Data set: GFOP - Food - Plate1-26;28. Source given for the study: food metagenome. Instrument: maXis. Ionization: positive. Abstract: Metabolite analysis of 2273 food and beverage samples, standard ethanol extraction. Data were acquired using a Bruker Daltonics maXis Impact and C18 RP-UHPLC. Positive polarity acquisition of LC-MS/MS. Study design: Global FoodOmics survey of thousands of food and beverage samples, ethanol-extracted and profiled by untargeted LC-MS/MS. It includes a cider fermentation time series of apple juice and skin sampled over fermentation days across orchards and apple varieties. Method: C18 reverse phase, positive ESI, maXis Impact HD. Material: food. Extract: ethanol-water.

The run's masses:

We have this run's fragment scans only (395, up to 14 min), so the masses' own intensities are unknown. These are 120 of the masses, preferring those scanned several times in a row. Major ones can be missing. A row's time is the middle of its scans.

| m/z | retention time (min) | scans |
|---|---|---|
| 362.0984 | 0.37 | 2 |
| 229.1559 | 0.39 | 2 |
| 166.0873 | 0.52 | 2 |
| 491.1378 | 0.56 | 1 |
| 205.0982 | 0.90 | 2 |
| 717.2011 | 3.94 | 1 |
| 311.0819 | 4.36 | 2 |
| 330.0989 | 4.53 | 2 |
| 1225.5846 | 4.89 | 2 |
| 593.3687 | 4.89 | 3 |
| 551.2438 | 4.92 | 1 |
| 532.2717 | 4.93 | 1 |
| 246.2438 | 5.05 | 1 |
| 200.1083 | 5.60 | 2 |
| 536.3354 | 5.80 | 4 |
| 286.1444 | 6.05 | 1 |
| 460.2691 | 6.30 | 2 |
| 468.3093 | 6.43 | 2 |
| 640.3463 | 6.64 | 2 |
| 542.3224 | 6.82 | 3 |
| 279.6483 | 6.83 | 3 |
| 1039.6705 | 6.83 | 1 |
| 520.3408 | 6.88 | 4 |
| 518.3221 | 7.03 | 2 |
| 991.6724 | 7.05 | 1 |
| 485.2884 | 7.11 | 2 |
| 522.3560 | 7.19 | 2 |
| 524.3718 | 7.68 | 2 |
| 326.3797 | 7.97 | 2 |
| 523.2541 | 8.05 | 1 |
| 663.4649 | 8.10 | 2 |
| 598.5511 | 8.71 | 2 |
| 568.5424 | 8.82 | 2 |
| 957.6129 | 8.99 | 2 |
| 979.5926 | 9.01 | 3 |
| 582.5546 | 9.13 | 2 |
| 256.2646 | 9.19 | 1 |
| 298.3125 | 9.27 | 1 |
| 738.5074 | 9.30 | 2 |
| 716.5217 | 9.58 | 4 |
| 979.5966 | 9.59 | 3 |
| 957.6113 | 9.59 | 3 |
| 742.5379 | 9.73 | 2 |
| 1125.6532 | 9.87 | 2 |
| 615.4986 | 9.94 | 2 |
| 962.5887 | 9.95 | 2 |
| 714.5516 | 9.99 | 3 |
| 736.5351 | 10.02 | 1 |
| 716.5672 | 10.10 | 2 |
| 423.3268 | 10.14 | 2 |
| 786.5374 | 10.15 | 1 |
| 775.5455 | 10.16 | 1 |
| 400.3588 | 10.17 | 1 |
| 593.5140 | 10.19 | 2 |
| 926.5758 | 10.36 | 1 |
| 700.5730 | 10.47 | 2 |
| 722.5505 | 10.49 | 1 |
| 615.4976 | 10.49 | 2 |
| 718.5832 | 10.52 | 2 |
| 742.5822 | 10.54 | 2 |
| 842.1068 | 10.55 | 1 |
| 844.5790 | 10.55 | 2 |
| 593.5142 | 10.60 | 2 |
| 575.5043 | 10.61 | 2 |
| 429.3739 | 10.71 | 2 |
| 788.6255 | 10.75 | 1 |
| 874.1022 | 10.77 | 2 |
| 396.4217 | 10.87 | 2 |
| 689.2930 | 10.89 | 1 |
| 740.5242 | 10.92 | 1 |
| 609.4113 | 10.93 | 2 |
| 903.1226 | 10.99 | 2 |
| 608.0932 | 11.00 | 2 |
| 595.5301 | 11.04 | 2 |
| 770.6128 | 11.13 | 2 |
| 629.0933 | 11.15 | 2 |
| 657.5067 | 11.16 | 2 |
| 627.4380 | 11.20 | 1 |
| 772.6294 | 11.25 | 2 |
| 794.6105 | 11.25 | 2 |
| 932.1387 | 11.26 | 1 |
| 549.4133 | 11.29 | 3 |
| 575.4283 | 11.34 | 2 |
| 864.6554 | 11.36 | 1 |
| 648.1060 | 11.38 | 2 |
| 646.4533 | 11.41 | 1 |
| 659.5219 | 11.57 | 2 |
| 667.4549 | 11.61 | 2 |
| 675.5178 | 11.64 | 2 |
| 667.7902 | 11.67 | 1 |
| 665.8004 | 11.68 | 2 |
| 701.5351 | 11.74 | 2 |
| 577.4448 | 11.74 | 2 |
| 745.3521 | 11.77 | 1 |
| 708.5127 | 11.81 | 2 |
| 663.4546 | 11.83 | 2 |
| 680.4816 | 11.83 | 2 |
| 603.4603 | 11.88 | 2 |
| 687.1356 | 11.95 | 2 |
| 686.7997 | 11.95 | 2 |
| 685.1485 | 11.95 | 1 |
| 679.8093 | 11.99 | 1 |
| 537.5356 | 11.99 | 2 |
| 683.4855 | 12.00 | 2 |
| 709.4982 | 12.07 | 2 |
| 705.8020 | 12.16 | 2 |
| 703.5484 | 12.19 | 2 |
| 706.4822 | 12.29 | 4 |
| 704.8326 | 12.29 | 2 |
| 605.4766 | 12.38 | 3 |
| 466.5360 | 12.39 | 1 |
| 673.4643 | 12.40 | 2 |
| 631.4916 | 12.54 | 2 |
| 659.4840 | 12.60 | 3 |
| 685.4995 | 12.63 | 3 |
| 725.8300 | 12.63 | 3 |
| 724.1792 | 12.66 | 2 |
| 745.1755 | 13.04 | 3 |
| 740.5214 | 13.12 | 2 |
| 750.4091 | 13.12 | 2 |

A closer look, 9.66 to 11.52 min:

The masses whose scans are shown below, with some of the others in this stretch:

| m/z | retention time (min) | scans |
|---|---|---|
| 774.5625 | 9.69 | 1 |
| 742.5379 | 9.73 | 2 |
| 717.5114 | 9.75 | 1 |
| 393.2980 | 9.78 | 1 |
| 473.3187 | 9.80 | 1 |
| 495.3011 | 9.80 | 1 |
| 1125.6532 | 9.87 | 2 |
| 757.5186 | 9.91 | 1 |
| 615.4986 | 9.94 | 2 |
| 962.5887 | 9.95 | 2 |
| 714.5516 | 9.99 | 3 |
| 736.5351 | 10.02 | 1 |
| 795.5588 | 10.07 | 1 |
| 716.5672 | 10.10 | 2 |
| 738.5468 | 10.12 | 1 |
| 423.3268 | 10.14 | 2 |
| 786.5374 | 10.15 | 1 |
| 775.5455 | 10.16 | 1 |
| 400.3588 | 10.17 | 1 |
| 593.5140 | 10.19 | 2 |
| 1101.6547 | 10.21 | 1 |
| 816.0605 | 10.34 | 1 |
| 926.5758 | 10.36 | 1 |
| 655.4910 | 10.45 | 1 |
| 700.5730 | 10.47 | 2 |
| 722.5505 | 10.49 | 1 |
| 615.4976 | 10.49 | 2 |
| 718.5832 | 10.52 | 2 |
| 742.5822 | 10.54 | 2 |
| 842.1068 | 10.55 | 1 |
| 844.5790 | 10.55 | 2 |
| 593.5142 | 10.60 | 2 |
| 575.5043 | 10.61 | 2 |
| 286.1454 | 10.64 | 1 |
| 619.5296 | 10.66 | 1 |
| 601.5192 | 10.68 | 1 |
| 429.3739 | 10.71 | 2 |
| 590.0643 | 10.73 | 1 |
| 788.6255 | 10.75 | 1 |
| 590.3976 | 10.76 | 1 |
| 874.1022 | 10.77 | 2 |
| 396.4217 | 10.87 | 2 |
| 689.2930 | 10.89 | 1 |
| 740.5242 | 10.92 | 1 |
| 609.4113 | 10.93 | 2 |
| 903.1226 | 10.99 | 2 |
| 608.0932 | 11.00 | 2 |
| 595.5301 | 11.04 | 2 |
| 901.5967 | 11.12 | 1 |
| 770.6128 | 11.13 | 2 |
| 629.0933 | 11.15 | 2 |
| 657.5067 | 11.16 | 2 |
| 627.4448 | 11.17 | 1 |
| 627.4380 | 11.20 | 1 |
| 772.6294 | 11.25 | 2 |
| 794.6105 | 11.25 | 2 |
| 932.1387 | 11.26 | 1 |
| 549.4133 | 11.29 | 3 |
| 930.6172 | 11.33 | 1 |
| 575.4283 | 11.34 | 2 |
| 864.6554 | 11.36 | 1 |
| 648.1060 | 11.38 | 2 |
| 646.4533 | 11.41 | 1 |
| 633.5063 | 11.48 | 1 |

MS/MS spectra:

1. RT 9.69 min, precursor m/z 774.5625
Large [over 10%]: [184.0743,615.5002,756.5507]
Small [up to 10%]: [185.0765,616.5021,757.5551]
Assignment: Fragment formulas: 615.5002 C39H67O5+, 184.0743 C5H15NO4P+. A weak lead: PC 34:2;O, C42H80NO9P, [M+H]+.

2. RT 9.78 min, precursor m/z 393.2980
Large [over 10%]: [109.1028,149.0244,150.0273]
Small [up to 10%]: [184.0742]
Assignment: Ion C22H42NaO4+, likely [M+Na]+ of C22H42O4; structure open.

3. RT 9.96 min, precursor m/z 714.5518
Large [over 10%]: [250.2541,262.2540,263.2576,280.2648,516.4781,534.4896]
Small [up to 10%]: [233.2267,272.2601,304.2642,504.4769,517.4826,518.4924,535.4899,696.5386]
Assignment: Precursor loses C6H12O6 to 534.4896. Fragments: 534.4896 C34H64NO3+, 262.2540 C18H32N+. A weak lead: HexCer 34:2;O3, C40H75NO9, [M+H]+.

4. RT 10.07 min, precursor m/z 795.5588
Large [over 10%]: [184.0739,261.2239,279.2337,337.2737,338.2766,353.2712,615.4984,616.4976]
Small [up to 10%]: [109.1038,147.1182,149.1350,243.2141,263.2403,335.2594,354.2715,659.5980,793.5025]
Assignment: Precursor loses C6H12O6 to 615.4984. Small ions: 147.1182 C11H15+. No formula scored well. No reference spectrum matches.

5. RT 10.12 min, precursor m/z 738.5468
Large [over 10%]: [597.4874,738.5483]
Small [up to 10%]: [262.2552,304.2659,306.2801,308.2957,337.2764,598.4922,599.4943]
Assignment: The ion is C42H77NO7P+. This scan alone may not settle the call.

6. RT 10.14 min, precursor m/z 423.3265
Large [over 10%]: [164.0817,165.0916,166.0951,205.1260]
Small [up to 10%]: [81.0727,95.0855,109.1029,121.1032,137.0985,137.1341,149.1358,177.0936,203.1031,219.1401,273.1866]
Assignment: The ion is C29H43O2+. Likely class: Prenol lipids. This scan alone may not settle the call.
Candidates, with the chance of each:
  Vatiquinone, CC(C)=CCCC(C)=CCCC(C)=CCCC(C)(O)CCC1=C(C)C(=O)C(C)=C(C)C1=O as [M+H-H2O]+: 0.29
  CC(C)=CCCC(C)=CC=CC(C)=CCCC1(C)CCc2c(C)c(O)c(C)c(C)c2O1 as [M+H]+: 0.09
  other: 0.62

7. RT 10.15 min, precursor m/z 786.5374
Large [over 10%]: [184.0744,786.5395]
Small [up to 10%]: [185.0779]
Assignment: Tentative composition C44H78NNaO7P+. Another ion of the same compound would help confirm this.

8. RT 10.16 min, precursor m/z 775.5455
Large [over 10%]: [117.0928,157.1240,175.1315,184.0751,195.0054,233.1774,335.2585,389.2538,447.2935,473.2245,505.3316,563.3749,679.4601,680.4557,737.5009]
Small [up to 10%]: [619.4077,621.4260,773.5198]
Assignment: Small ions: 157.1240 C9H17O2+, 117.0928 C6H13O2+. No formula scored well. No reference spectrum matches.

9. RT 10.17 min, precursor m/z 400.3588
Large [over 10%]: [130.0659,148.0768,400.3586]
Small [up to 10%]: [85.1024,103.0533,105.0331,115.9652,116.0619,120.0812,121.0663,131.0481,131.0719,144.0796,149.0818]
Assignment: Candidate ion formulas, none certain: C27H46NO+ 0.86. The first would be C27H45NO as [M+H]+. Assuming C27H46NO+: fragment formulas: 148.0768 C9H10NO+, 130.0659 C9H8N+, 85.1024 C6H13+. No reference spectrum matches.

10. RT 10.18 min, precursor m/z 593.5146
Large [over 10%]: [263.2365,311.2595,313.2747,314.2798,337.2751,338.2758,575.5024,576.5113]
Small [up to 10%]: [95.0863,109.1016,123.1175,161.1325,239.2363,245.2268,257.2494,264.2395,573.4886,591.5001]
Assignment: Assigned ions: 337.2751 C21H37O3+, 313.2747 C19H37O3+, 311.2595 C19H35O3+, 245.2268 C18H29+, 109.1016 C8H13+, 95.0863 C7H11+. Tentative composition C37H69O5+.

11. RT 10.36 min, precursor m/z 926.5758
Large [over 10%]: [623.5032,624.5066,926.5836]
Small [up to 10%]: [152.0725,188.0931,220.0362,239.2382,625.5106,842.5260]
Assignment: Peaks explained: 842.5260 C44H77NO12P+, 239.2382 C16H31O+, 188.0931 C8H14NO4+, 152.0725 C8H10NO2+. Tentatively CCC=CCC=CCC=CCC=CCC=CCC=CCCC(=O)OC(COC(=O)CCCCCCCCCCCCCCC)COP(=O)(O)OCCNCC1(O)OCC(O)C(O)C1O or a related isomer (C49H84NO13P, [M+H]+). Likely class: Glycerophospholipids.

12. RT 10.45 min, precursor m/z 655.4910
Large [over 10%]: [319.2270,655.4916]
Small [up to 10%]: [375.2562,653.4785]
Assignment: Tentative composition C39H68NaO6+.

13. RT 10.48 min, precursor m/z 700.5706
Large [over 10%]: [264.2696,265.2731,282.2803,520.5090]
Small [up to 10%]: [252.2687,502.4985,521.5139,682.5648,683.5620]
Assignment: Fragment formulas: 520.5090 C34H66NO2+, 282.2803 C18H36NO+, 264.2696 C18H34N+. Fragments are those of a hexosylceramide. Mass fits HexCer 18:1;O2/16:0, C40H77NO8, as [M+H]+.

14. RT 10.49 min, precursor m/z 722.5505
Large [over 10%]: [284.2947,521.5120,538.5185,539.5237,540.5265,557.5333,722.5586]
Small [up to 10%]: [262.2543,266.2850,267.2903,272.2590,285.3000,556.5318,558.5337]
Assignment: Comes out with scan 13, and the two masses fit one molecule, C40H77NO8, as [M+H]+ there and [M+Na]+ here. Probably HexCer 34:1;O2, C40H77NO8, as [M+Na]+. Another ion of the same compound would help confirm this.

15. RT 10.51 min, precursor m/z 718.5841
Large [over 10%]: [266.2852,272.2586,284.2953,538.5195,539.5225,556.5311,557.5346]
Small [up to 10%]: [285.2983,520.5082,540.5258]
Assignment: Precursor loses C6H10O5 to 556.5311, C6H12O6 to 538.5195. A weak lead: HexCer 34:0;O3, C40H79NO9, [M+H]+.

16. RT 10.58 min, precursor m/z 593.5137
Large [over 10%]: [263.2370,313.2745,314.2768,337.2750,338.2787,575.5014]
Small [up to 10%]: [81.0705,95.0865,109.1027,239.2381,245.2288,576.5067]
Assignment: Assigned product ions: 337.2750 C21H37O3+, 313.2745 C19H37O3+, 263.2370 C18H31O+. Tentative composition C37H69O5+.

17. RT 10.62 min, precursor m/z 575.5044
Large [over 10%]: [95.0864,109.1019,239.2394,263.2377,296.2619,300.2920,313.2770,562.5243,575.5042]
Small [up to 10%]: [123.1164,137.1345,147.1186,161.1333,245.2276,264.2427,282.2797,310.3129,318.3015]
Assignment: Tentative composition C37H67O4+.

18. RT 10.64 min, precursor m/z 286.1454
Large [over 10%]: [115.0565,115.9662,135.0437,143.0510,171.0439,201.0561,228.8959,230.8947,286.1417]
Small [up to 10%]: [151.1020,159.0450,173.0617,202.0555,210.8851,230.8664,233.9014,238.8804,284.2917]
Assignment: The ion is C17H20NO3+. Likely class: Benzodioxoles. This scan alone may not settle the call.

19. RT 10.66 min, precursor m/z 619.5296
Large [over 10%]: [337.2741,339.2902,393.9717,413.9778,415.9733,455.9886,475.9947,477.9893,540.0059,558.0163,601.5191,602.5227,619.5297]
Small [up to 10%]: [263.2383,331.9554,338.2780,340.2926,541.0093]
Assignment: Precursor loses H2O to 601.5191. Fragment formulas: 601.5191 C39H69O4+, 339.2902 C21H39O3+, 337.2741 C21H37O3+, 263.2383 C18H31O+. Tentative composition C39H71O5+. Much of the strong signal is not assigned to this ion.

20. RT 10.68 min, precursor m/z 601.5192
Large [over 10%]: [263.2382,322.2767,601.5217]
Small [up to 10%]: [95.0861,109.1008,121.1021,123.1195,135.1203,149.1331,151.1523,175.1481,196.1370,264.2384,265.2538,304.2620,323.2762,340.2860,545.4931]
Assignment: Tentative composition C39H69O4+. This scan alone may not settle the call.

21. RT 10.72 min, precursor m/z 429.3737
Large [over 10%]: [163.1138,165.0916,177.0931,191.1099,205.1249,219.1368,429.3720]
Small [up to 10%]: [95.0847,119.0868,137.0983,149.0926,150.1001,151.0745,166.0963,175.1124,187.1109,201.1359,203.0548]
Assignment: The ion is C29H49O2+. Likely class: Prenol lipids. This scan alone may not settle the call.
Candidates for C29H48O2 [M+H]+, with the chance of each:
  Cc1c(C)c2c(c(C)c1O)CCC(C)(C=CCC(C)CCCC(C)CCCC(C)C)O2: 0.23
  other: 0.77

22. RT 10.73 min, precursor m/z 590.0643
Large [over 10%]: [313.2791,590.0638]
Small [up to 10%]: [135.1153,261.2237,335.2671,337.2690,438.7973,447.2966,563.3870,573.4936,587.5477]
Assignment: Likely inorganic or metal-containing ion. This scan alone may not settle the call.

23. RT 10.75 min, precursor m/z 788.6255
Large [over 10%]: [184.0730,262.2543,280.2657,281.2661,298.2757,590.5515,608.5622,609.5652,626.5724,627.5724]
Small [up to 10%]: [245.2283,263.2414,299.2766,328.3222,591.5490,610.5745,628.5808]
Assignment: Precursor loses C6H10O5 to 626.5724, C6H12O6 to 608.5622. No formula scored well. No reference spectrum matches.

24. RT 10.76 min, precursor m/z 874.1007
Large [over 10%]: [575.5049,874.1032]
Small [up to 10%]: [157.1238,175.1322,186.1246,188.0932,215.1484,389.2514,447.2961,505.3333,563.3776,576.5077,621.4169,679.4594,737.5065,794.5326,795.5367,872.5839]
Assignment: No formula scored well. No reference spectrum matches.

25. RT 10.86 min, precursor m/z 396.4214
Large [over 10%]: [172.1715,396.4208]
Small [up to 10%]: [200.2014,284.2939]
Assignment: Ion C26H54NO+, likely [M+H]+ of C26H53NO; structure open. Likely class: Fatty Acyls.
Candidates for C26H53NO [M+H]+, with the chance of each:
  16-methyl-N-octylheptadecanamide, CCCCCCCCNC(=O)CCCCCCCCCCCCCCC(C)C: 0.33
  N-hexadecyldecanamide, CCCCCCCCCCCCCCCCNC(=O)CCCCCCCCC: 0.26
  N-octyloctadecanamide, CCCCCCCCCCCCCCCCCC(=O)NCCCCCCCC: 0.15
  other: 0.26

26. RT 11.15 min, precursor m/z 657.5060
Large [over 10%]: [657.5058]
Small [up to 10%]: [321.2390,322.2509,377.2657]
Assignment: Tentative composition C39H70NaO6+. This scan alone may not settle the call.

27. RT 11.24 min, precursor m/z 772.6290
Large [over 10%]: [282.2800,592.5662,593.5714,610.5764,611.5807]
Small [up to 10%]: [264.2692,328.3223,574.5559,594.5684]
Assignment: Precursor loses C6H10O5 to 610.5764, C6H12O6 to 592.5662. Fragment formulas: 592.5662 C38H74NO3+, 282.2800 C18H36NO+. Ion C44H86NO9+, likely [M+H]+ of C44H85NO9; structure open. Likely class: Sphingolipids.

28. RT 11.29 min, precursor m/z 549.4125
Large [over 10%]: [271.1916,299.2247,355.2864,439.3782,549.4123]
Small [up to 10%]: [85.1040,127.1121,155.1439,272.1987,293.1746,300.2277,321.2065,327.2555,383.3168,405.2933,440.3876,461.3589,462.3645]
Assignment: Fragments: 327.2555 C19H35O4+, 321.2065 C17H30NaO4+, 299.2247 C17H31O4+, 155.1439 C10H19O+, 127.1121 C8H15O+. Tentative composition C31H58NaO6+.

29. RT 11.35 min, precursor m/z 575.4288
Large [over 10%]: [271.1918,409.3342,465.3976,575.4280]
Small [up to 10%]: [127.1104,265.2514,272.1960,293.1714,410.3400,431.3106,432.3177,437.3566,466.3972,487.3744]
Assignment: Tentative composition C33H60NaO6+.

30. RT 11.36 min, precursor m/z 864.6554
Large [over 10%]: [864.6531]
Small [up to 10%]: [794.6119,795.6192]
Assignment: The ion is C48H91NNaO10+. Another ion of the same compound would help confirm this.

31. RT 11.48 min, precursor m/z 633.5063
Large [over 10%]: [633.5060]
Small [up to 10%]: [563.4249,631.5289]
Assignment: Tentative composition C37H70NaO6+. This scan alone may not settle the call.

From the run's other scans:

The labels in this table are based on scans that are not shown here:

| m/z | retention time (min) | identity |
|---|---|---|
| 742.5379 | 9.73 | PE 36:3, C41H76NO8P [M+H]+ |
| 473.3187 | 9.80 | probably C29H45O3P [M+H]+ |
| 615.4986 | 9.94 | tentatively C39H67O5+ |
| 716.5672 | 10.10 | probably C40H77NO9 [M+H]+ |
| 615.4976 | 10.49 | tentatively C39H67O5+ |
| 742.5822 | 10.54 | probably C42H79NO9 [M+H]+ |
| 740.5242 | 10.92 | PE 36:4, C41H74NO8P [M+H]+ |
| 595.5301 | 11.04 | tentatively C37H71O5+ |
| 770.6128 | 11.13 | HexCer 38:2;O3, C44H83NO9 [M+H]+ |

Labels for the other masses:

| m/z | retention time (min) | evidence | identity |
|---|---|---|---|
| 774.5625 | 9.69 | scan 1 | tentatively PC 34:2;O, C42H80NO9P [M+H]+ |
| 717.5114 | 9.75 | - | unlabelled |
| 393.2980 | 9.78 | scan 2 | probably C22H42O4 [M+Na]+ |
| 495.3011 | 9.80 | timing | probably [M+Na]+ of the molecule that gives 473.3187 (C29H45O3P) |
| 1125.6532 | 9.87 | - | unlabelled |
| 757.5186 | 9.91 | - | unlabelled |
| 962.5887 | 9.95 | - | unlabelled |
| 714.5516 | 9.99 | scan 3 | tentatively HexCer 34:2;O3, C40H75NO9 [M+H]+ |
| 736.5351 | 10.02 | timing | probably [M+Na]+ of the molecule that gives 714.5516 (tentatively HexCer 34:2;O3) |
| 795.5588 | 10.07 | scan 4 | unlabelled |
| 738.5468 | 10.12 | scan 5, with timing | probably C42H77NO7P+, though it may just be [M+Na]+ of the molecule that gives 716.5672 (C40H77NO9) |
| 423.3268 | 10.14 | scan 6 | probably C29H43O2+ |
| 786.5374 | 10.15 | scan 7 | tentatively C44H78NNaO7P+ |
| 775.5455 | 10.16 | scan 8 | unlabelled |
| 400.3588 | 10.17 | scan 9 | unlabelled |
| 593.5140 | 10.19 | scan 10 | tentatively C37H69O5+ |
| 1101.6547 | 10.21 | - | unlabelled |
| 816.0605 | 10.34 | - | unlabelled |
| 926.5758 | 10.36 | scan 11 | tentatively CCC=CCC=CCC=CCC=CCC=CCC=CCCC(=O)OC(COC(=O)CCCCCCCCCCCCCCC)COP(=O)(O)OCCNCC1(O)OCC(O)C(O)C1O or an isomer, C49H84NO13P [M+H]+ |
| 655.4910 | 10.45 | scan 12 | tentatively C39H68NaO6+ |
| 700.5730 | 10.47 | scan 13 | HexCer 18:1;O2/16:0, C40H77NO8 [M+H]+ |
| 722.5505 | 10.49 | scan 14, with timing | probably [M+Na]+ of the molecule that gives 700.5730 (HexCer 18:1;O2/16:0) |
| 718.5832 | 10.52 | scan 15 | tentatively HexCer 34:0;O3, C40H79NO9 [M+H]+ |
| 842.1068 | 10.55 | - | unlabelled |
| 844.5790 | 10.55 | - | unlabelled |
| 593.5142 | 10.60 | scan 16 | tentatively C37H69O5+ |
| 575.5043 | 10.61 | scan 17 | tentatively C37H67O4+ |
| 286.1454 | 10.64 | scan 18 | probably C17H20NO3+ |
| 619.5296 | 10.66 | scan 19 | tentatively C39H71O5+ (the spectrum may be mixed) |
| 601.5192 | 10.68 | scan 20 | tentatively C39H69O4+ |
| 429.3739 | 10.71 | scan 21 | probably C29H49O2+ |
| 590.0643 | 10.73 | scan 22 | probably an inorganic or metal-containing ion |
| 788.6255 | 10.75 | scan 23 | unlabelled |
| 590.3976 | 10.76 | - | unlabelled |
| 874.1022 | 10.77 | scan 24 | unlabelled |
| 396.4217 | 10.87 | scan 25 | probably C26H53NO [M+H]+ |
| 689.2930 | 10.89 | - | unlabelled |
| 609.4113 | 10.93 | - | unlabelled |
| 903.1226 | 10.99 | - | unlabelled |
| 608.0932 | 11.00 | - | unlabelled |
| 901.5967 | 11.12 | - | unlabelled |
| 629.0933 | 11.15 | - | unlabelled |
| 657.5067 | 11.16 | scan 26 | tentatively C39H70NaO6+ |
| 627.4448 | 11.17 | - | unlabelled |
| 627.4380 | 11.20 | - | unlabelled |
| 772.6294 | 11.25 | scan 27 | probably C44H85NO9 [M+H]+ |
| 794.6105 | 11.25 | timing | probably [M+Na]+ of the molecule that gives 772.6294 (C44H85NO9) |
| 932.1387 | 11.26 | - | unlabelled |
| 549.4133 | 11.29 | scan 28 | tentatively C31H58NaO6+ |
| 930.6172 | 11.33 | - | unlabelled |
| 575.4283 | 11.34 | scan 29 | tentatively C33H60NaO6+ |
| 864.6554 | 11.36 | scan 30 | probably C48H91NNaO10+ |
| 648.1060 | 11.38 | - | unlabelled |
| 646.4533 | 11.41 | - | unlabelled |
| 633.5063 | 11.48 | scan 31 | tentatively C37H70NaO6+ |

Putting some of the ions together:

- At 9.80 min, 2 masses probably come from one molecule, C29H45O3P: 473.3187 [M+H]+ and 495.3011 [M+Na]+.
- At 9.99 min, 2 masses probably come from one molecule, tentatively HexCer 34:2;O3 (C40H75NO9): 714.5516 [M+H]+ and 736.5351 [M+Na]+.
- At 10.47 min, 2 masses probably come from one molecule, HexCer 18:1;O2/16:0 (C40H77NO8): 700.5730 [M+H]+ and 722.5505 [M+Na]+.
- At 11.25 min, 2 masses probably come from one molecule, C44H85NO9: 772.6294 [M+H]+ and 794.6105 [M+Na]+.